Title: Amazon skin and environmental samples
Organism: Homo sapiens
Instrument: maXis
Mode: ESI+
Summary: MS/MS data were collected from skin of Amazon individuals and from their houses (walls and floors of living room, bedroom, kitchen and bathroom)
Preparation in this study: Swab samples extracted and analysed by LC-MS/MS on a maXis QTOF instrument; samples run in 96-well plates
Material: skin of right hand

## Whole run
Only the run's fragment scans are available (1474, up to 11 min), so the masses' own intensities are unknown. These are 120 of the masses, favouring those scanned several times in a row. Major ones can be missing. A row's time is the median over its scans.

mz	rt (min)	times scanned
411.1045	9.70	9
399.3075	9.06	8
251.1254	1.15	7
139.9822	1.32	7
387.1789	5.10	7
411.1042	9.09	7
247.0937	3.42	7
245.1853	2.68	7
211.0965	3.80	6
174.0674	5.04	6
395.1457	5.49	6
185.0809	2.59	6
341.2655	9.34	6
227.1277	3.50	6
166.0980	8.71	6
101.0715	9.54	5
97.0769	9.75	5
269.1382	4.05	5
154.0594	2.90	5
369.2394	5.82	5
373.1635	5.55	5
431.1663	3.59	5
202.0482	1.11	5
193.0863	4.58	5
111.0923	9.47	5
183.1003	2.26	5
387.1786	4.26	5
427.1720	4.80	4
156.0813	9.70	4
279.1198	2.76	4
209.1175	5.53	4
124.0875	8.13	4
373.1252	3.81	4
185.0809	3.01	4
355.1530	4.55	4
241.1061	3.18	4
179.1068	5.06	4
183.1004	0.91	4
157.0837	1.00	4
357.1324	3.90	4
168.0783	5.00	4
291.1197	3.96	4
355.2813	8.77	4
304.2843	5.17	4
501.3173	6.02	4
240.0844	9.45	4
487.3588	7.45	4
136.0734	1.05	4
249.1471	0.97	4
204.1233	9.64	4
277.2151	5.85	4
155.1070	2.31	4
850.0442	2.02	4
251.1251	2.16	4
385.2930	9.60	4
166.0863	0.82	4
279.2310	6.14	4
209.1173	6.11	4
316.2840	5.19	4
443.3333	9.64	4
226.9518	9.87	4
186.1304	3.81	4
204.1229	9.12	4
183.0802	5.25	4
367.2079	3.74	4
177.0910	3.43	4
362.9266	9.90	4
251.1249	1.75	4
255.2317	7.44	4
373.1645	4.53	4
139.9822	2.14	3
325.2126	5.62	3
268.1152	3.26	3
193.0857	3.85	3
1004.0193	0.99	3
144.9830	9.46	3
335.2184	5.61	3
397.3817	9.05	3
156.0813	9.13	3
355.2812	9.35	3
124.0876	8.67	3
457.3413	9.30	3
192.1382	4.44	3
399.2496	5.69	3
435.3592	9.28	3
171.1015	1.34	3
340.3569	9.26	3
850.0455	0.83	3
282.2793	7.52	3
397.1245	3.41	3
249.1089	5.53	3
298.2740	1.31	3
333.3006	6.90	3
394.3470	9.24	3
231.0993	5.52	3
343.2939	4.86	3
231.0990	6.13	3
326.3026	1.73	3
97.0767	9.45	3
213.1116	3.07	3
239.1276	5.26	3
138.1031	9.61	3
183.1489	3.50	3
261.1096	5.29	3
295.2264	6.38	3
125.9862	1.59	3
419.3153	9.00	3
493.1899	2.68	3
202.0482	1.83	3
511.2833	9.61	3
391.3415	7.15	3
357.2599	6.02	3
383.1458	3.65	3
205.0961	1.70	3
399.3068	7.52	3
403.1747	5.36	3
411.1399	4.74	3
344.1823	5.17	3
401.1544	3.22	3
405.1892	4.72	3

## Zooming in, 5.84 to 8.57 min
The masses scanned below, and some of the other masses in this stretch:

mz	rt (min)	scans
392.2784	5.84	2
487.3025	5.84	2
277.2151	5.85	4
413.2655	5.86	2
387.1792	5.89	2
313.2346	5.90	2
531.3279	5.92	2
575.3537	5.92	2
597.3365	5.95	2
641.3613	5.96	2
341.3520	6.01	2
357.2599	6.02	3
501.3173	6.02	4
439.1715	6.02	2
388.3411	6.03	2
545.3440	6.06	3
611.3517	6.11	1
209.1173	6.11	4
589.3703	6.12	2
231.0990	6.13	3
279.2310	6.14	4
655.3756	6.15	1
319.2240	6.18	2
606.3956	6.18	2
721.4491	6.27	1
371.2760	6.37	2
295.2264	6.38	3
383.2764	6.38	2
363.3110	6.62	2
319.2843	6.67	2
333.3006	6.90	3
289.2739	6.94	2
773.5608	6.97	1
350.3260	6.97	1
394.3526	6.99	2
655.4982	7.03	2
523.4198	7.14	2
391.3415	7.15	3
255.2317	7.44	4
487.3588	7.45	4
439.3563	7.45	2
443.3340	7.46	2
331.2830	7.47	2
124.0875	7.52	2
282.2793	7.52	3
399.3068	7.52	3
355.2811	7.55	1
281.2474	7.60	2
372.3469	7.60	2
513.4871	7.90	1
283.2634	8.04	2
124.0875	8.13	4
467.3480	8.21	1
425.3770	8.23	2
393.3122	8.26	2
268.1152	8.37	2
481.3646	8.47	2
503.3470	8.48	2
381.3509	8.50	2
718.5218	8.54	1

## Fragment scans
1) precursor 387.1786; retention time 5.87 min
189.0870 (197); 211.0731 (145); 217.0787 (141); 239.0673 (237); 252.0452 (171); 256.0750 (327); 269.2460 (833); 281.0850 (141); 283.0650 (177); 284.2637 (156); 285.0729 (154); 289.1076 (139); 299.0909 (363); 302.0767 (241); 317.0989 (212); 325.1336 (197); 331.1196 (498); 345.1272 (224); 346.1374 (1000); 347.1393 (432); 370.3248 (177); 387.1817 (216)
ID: Best ion formula, uncertain: C20H28NaO6+. Much of the strong signal is not assigned to this ion.

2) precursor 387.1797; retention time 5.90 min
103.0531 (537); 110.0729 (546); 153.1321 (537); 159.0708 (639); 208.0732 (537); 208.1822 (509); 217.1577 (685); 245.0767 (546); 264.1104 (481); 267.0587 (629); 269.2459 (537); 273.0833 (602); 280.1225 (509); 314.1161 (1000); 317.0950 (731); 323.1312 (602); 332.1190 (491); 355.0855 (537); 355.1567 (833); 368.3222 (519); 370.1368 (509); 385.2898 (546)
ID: Best ion formula, uncertain: C22H27O6+. Much of the strong signal is not assigned to this ion.

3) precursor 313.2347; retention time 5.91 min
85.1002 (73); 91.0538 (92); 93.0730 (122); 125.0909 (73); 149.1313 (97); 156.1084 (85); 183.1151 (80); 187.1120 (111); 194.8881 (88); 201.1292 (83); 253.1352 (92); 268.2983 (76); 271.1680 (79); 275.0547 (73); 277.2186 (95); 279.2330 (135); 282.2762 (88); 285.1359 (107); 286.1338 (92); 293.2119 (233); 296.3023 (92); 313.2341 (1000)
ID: Fragments with one fitting formula: 91.0538 C7H7+, 85.1002 C6H13+. Possible markers: 91.0538 (benzyl or tropylium).

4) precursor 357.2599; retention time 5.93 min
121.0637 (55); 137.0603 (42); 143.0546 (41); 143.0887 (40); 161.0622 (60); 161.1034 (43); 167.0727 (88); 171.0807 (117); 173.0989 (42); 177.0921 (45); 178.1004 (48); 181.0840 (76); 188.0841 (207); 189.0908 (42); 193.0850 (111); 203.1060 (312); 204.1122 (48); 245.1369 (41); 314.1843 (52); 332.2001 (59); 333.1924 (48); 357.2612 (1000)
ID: Unknown.

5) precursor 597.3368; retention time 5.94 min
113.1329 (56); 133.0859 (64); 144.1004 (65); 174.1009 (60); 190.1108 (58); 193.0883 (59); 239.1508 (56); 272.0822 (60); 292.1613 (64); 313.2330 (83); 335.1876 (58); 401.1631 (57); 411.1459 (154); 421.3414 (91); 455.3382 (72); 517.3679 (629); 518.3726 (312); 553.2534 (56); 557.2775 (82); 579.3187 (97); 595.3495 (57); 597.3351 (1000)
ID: Losses from the precursor: HPO3 to 517.3679. Fragments with one fitting formula: 113.1329 C8H17+.

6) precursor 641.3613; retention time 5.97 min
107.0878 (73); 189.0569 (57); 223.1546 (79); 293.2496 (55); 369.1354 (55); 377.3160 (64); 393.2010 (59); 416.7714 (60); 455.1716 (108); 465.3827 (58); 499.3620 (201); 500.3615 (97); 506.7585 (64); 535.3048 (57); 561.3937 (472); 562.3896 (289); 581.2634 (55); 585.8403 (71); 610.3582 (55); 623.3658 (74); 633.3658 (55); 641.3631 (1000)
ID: Losses from the precursor: HPO3 to 561.3937.

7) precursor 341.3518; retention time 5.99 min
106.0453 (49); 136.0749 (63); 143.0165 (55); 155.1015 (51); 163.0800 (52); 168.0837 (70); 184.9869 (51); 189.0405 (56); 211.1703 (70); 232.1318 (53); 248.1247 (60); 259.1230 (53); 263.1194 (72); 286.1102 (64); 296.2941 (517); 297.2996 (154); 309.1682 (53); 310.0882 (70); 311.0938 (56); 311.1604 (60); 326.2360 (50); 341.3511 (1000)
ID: Best ion formula, uncertain: C21H45N2O+. The call may need more than this one scan.

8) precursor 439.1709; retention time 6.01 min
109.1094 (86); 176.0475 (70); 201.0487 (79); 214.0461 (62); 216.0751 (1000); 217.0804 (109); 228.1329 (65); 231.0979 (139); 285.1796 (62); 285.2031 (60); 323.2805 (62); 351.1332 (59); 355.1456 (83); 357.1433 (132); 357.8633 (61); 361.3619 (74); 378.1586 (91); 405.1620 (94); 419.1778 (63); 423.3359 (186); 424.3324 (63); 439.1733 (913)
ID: Best ion formula, uncertain: C23H28NaO7+. This scan alone may not settle the call.
Peak assignments: 216.0751 C11H13NaO3+•; 231.0979 C12H16NaO3+; 439.1733 C23H28NaO7+ (precursor)
Candidates for C23H28O7 [M+Na]+, with the chance of each: C=CCc1cc(OC)c(OC(C)C(=O)c2cc(OC)c(OC)c(OC)c2)c(OC)c1 (0.09); C=CCc1cc(OC)c(OC(C)C(O)c2ccc(OC(C)=O)c(OC)c2)c(OC)c1 (in silico) (0.08); CC=Cc1cc(OC)c(OC(C)C(=O)c2cc(OC)c(OC)c(OC)c2)c(OC)c1 (0.04); C=CCc1cc(OC)c(OC(C)C(=O)c2ccc(OCOC)c(OC)c2)c(OC)c1 (0.04); not listed (0.75)

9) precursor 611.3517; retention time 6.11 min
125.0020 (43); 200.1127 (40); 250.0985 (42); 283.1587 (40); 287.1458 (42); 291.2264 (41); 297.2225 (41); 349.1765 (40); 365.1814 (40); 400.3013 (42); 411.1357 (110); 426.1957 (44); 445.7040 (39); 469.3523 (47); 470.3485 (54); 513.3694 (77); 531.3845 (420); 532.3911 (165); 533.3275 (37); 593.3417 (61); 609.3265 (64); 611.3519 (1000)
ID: Losses from the precursor: H2O to 593.3417, HPO3 to 531.3845.

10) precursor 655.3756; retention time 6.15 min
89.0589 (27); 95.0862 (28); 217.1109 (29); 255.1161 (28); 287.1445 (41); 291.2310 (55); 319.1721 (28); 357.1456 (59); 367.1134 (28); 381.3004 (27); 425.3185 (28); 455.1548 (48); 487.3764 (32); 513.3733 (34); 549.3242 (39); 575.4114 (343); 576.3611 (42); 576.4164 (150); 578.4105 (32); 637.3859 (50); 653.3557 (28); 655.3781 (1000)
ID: Losses from the precursor: HPO3 to 575.4114. Fragments with one fitting formula: 95.0862 C7H11+, 89.0589 C4H9O2+.

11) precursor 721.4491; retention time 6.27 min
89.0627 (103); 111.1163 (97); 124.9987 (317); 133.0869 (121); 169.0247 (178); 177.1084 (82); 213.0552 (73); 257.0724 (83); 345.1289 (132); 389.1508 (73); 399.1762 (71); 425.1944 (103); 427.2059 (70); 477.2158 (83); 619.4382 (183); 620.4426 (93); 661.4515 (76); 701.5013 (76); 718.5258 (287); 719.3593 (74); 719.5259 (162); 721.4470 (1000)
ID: Fragments with one fitting formula: 133.0869 C6H13O3+, 111.1163 C8H15+. Possible markers: 133.0869 (polyethylene glycol unit).

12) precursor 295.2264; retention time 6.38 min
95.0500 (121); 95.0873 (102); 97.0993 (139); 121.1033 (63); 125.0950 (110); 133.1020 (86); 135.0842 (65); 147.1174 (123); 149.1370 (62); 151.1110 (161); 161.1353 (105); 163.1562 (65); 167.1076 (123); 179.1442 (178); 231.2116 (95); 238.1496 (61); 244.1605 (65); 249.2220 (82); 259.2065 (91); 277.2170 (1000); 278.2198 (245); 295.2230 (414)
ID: The ion is C18H31O3+.
Peak assignments: 95.0500 C6H7O+; 133.1020 C10H13+; 147.1174 C11H15+; 151.1110 C10H15O+; 167.1076 C10H15O2+; 179.1442 C12H19O+; 231.2116 C17H27+ (CH2O2 + H2O lost); 249.2220 C17H29O+ (CH2O2 lost); 259.2065 C18H27O+ (2 H2O lost); 277.2170 C18H29O2+ (H2O lost)

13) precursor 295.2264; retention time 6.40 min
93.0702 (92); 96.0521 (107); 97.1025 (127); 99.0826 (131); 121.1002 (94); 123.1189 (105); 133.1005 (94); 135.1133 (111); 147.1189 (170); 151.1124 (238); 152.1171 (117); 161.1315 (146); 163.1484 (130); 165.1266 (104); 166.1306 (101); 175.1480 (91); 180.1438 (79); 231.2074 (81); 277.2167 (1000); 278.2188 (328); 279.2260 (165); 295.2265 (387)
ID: The ion is C18H31O3+.
Peak assignments: 93.0702 C7H9+; 121.1002 C9H13+; 133.1005 C10H13+; 151.1124 C10H15O+; 161.1315 C12H17+; 163.1484 C12H19+; 165.1266 C11H17O+; 175.1480 C13H19+; 277.2167 C18H29O2+ (H2O lost); 295.2265 C18H31O3+ (precursor)

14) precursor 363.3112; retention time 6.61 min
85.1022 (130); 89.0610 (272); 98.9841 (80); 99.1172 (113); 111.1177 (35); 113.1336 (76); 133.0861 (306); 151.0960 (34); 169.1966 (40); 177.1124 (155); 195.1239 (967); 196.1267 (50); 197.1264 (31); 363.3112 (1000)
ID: C20H42O5, [M+H]+: 3,6,9,12-Tetraoxatetracosan-1-ol or an isomer (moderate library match). C(CO)OCCOCCOCCOCCCCCCCCCCCC The spectrum does not place double bonds or branches.
Peak assignments: 151.0960 C6H15O4+; 195.1239 C8H19O5+; 363.3112 C20H43O5+ (precursor)

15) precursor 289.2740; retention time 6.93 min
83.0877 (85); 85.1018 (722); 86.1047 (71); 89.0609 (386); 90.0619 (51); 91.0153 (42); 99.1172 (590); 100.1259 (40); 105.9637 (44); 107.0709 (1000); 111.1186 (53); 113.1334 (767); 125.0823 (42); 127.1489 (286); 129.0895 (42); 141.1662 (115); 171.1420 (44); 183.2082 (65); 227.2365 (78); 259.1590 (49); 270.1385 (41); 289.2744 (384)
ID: Ion C17H37O3+, likely [M+H]+ of C17H36O3; structure open.
Peak assignments: 85.1018 C6H13+; 99.1172 C7H15+; 107.0709 C4H11O3+; 113.1334 C8H17+; 127.1489 C9H19+; 227.2365 C15H31O+ (C2H6O2 lost); 289.2744 C17H37O3+ (precursor)
Candidates for C17H36O3 [M+H]+, with the chance of each: 2-(2-tridecoxyethoxy)ethanol, CCCCCCCCCCCCCOCCOCCO (0.39); 2-[2-(11-methyldodecoxy)ethoxy]ethanol, CC(C)CCCCCCCCCCOCCOCCO (0.04); not listed (0.57)

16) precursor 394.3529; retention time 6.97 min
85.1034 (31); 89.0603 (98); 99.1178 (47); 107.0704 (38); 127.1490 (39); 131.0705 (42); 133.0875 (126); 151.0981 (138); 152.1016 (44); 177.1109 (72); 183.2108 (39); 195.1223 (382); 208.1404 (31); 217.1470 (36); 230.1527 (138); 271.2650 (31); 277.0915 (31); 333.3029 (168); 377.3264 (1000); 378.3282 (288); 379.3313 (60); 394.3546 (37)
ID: Ion C21H48NO5+, likely [M+NH4]+ of C21H44O5; structure open. Class: Organooxygen compounds.
Peak assignments: 99.1178 C7H15+; 131.0705 C6H11O3+; 195.1223 C8H19O5+; 377.3264 C21H45O5+ (NH3 lost); 394.3546 C21H48NO5+ (precursor)
Candidates for C21H44O5 [M+NH4]+, with the chance of each: 2-[2-[2-(2-tridecoxyethoxy)ethoxy]ethoxy]ethanol, CCCCCCCCCCCCCOCCOCCOCCOCCO (0.24); 2-[2-[2-[2-(11-methyldodecoxy)ethoxy]ethoxy]ethoxy]ethanol, CC(C)CCCCCCCCCCOCCOCCOCCOCCO (0.10); CCCCCCCCCC(C)CCOCCOCCOCCOCCO (in silico) (0.03); not listed (0.63)

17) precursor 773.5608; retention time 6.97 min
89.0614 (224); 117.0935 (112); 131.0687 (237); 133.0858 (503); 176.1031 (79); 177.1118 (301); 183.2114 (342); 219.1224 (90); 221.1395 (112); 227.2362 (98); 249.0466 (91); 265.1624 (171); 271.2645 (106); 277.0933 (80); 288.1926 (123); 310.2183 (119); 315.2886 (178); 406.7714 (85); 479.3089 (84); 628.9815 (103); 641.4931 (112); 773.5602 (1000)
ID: Unknown.

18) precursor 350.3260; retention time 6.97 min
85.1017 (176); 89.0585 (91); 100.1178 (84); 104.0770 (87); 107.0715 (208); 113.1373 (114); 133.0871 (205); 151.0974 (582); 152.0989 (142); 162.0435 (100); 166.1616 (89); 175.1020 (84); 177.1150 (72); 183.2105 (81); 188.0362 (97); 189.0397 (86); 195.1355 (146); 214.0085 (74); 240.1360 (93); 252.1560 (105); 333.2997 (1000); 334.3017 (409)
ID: [M+NH4]+ of C19H40O4; a weak lead is 2-[2-(2-tridecoxyethoxy)ethoxy]ethanol, CCCCCCCCCCCCCOCCOCCOCCO or something close to it.
Peak assignments: 85.1017 C6H13+; 151.0974 C6H15O4+; 183.2105 C13H27+; 333.2997 C19H41O4+ (NH3 lost)

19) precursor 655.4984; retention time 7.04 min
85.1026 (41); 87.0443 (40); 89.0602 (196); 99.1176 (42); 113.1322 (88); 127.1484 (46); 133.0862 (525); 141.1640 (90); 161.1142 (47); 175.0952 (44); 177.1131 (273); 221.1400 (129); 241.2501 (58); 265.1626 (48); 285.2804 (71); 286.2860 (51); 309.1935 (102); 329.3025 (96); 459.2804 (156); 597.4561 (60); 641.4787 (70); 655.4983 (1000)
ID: Ion C34H71O11+, likely [M+H]+ of C34H70O11; structure open. Class: Organooxygen compounds.
Peak assignments: 87.0443 C4H7O2+; 89.0602 C4H9O2+; 99.1176 C7H15+; 113.1322 C8H17+; 127.1484 C9H19+; 133.0862 C6H13O3+; 141.1640 C10H21+; 177.1131 C8H17O4+; 285.2804 C18H37O2+; 459.2804 C20H43O11+; 597.4561 C31H65O10+ (C3H6O lost); 655.4983 C34H71O11+ (precursor)
Candidates for C34H70O11 [M+H]+, with the chance of each: CCCCCCCCCCCCCCOCCOCCOCCOCCOCCOCCOCCOCCOCCOCCO (0.47); not listed (0.53)

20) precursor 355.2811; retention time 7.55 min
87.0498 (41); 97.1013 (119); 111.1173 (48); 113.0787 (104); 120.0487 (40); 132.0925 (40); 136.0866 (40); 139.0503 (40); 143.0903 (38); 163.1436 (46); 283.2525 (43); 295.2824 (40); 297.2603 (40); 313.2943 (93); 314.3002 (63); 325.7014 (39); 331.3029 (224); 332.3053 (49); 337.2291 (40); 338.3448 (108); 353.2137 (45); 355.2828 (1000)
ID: Fragments with one fitting formula: 163.1436 C7H19N2O2+, 136.0866 C7H10N3+, 111.1173 C8H15+, 97.1013 C7H13+.

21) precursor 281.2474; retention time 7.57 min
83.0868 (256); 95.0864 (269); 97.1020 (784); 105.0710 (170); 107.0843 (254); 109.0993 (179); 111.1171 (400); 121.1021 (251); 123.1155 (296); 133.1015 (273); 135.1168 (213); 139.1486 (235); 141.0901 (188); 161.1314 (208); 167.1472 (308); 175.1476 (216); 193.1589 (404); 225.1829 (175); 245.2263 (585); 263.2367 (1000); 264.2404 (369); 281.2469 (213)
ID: The ion is C18H33O2+. Class: Fatty Acyls.
Peak assignments: 95.0864 C7H11+; 97.1020 C7H13+; 111.1171 C8H15+; 121.1021 C9H13+; 133.1015 C10H13+; 135.1168 C10H15+; 139.1486 C10H19+; 141.0901 C8H13O2+; 193.1589 C13H21O+ (C5H12O lost); 245.2263 C18H29+ (2 H2O lost); 263.2367 C18H31O+ (H2O lost); 281.2469 C18H33O2+ (precursor)

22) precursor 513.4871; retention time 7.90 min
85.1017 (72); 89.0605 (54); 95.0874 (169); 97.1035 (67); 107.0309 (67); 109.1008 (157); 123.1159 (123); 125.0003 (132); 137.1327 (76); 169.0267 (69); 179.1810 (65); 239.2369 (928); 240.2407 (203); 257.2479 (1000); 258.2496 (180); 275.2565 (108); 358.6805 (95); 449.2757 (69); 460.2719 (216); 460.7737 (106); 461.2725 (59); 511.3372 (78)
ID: The ion is C32H65O4+. This scan alone may not settle the call.
Peak assignments: 85.1017 C6H13+; 109.1008 C8H13+; 123.1159 C9H15+; 137.1327 C10H17+; 239.2369 C16H31O+; 257.2479 C16H33O2+; 275.2565 C16H35O3+

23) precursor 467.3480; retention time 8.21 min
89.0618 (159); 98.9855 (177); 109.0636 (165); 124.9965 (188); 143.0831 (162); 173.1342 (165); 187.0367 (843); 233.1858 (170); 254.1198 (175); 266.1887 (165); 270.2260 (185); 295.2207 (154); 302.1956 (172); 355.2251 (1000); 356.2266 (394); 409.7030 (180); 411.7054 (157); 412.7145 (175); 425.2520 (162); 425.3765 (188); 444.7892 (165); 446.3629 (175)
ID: Best ion formula, uncertain: C29H48NaO3+. Another ion of the same compound would help confirm this. Much of the strong signal is not assigned to this ion.

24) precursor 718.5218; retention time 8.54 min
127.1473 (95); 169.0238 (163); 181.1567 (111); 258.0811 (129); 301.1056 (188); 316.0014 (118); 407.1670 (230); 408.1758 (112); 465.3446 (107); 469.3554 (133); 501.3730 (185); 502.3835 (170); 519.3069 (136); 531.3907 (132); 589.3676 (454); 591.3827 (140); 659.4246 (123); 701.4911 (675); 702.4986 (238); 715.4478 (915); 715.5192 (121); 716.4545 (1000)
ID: Losses from the precursor: NH3 to 701.4911. Fragments with one fitting formula: 169.0238 C6H5N2O4+, 127.1473 C9H19+.

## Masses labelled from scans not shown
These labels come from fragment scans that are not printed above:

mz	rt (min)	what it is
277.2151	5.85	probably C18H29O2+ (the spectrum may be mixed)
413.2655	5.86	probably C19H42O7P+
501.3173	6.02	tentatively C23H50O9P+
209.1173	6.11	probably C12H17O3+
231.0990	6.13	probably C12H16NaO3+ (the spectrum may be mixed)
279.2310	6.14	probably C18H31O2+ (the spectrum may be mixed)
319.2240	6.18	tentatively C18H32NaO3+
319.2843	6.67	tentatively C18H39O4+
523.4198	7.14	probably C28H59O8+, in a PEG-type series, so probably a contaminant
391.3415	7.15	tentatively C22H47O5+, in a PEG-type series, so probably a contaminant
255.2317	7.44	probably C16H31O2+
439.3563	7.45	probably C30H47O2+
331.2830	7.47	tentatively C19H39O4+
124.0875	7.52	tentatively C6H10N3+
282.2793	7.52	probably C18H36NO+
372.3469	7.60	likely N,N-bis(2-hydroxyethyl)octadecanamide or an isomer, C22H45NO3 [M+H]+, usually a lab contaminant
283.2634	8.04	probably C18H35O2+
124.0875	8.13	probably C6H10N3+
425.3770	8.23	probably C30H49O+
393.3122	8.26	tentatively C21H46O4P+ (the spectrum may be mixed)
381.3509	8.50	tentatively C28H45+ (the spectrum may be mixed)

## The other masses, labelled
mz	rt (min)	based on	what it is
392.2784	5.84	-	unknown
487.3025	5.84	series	likely a PEG-type polymer or detergent, in a series 44.026 Da apart in neutral mass
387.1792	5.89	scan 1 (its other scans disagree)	tentatively C20H28NaO6+ (the spectrum may be mixed)
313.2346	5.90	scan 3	unknown
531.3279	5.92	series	likely a PEG-type polymer or detergent, in a series 44.026 Da apart in neutral mass
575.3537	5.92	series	likely a PEG-type polymer or detergent, in a series 44.026 Da apart in neutral mass
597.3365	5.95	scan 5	unknown
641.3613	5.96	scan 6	unknown
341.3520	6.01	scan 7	tentatively C21H45N2O+
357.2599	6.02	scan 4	unknown
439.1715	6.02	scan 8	tentatively C23H28NaO7+
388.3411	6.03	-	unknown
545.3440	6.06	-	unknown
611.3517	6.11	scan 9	unknown
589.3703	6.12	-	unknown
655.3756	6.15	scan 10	unknown
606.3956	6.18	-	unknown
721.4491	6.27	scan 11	unknown
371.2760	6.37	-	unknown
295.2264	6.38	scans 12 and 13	C18H31O3+
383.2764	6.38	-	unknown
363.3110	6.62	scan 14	tentatively 3,6,9,12-Tetraoxatetracosan-1-ol or an isomer, C20H42O5 [M+H]+, usually a lab contaminant
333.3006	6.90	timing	probably [M+H]+ of the molecule that gives 350.3260 (tentatively 2-[2-(2-tridecoxyethoxy)ethoxy]ethanol or an isomer), usually a lab contaminant
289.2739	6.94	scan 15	probably C17H36O3 [M+H]+
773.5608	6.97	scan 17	unknown
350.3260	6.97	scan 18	tentatively 2-[2-(2-tridecoxyethoxy)ethoxy]ethanol or an isomer, C19H40O4 [M+NH4]+, usually a lab contaminant
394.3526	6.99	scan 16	probably C21H44O5 [M+NH4]+
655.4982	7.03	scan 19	probably C34H70O11 [M+H]+
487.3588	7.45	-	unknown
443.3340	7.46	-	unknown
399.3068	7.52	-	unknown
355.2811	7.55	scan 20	unknown
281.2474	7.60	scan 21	C18H33O2+
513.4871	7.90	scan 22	probably C32H65O4+
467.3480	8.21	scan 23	tentatively C29H48NaO3+ (the spectrum may be mixed)
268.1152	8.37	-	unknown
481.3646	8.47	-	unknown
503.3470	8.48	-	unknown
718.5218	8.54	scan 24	unknown

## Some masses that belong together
- At 6.97 min, 2 masses probably come from one molecule, tentatively 2-[2-(2-tridecoxyethoxy)ethoxy]ethanol or an isomer (C19H40O4), usually a lab contaminant: 350.3260 [M+NH4]+ and 333.3006 [M+H]+.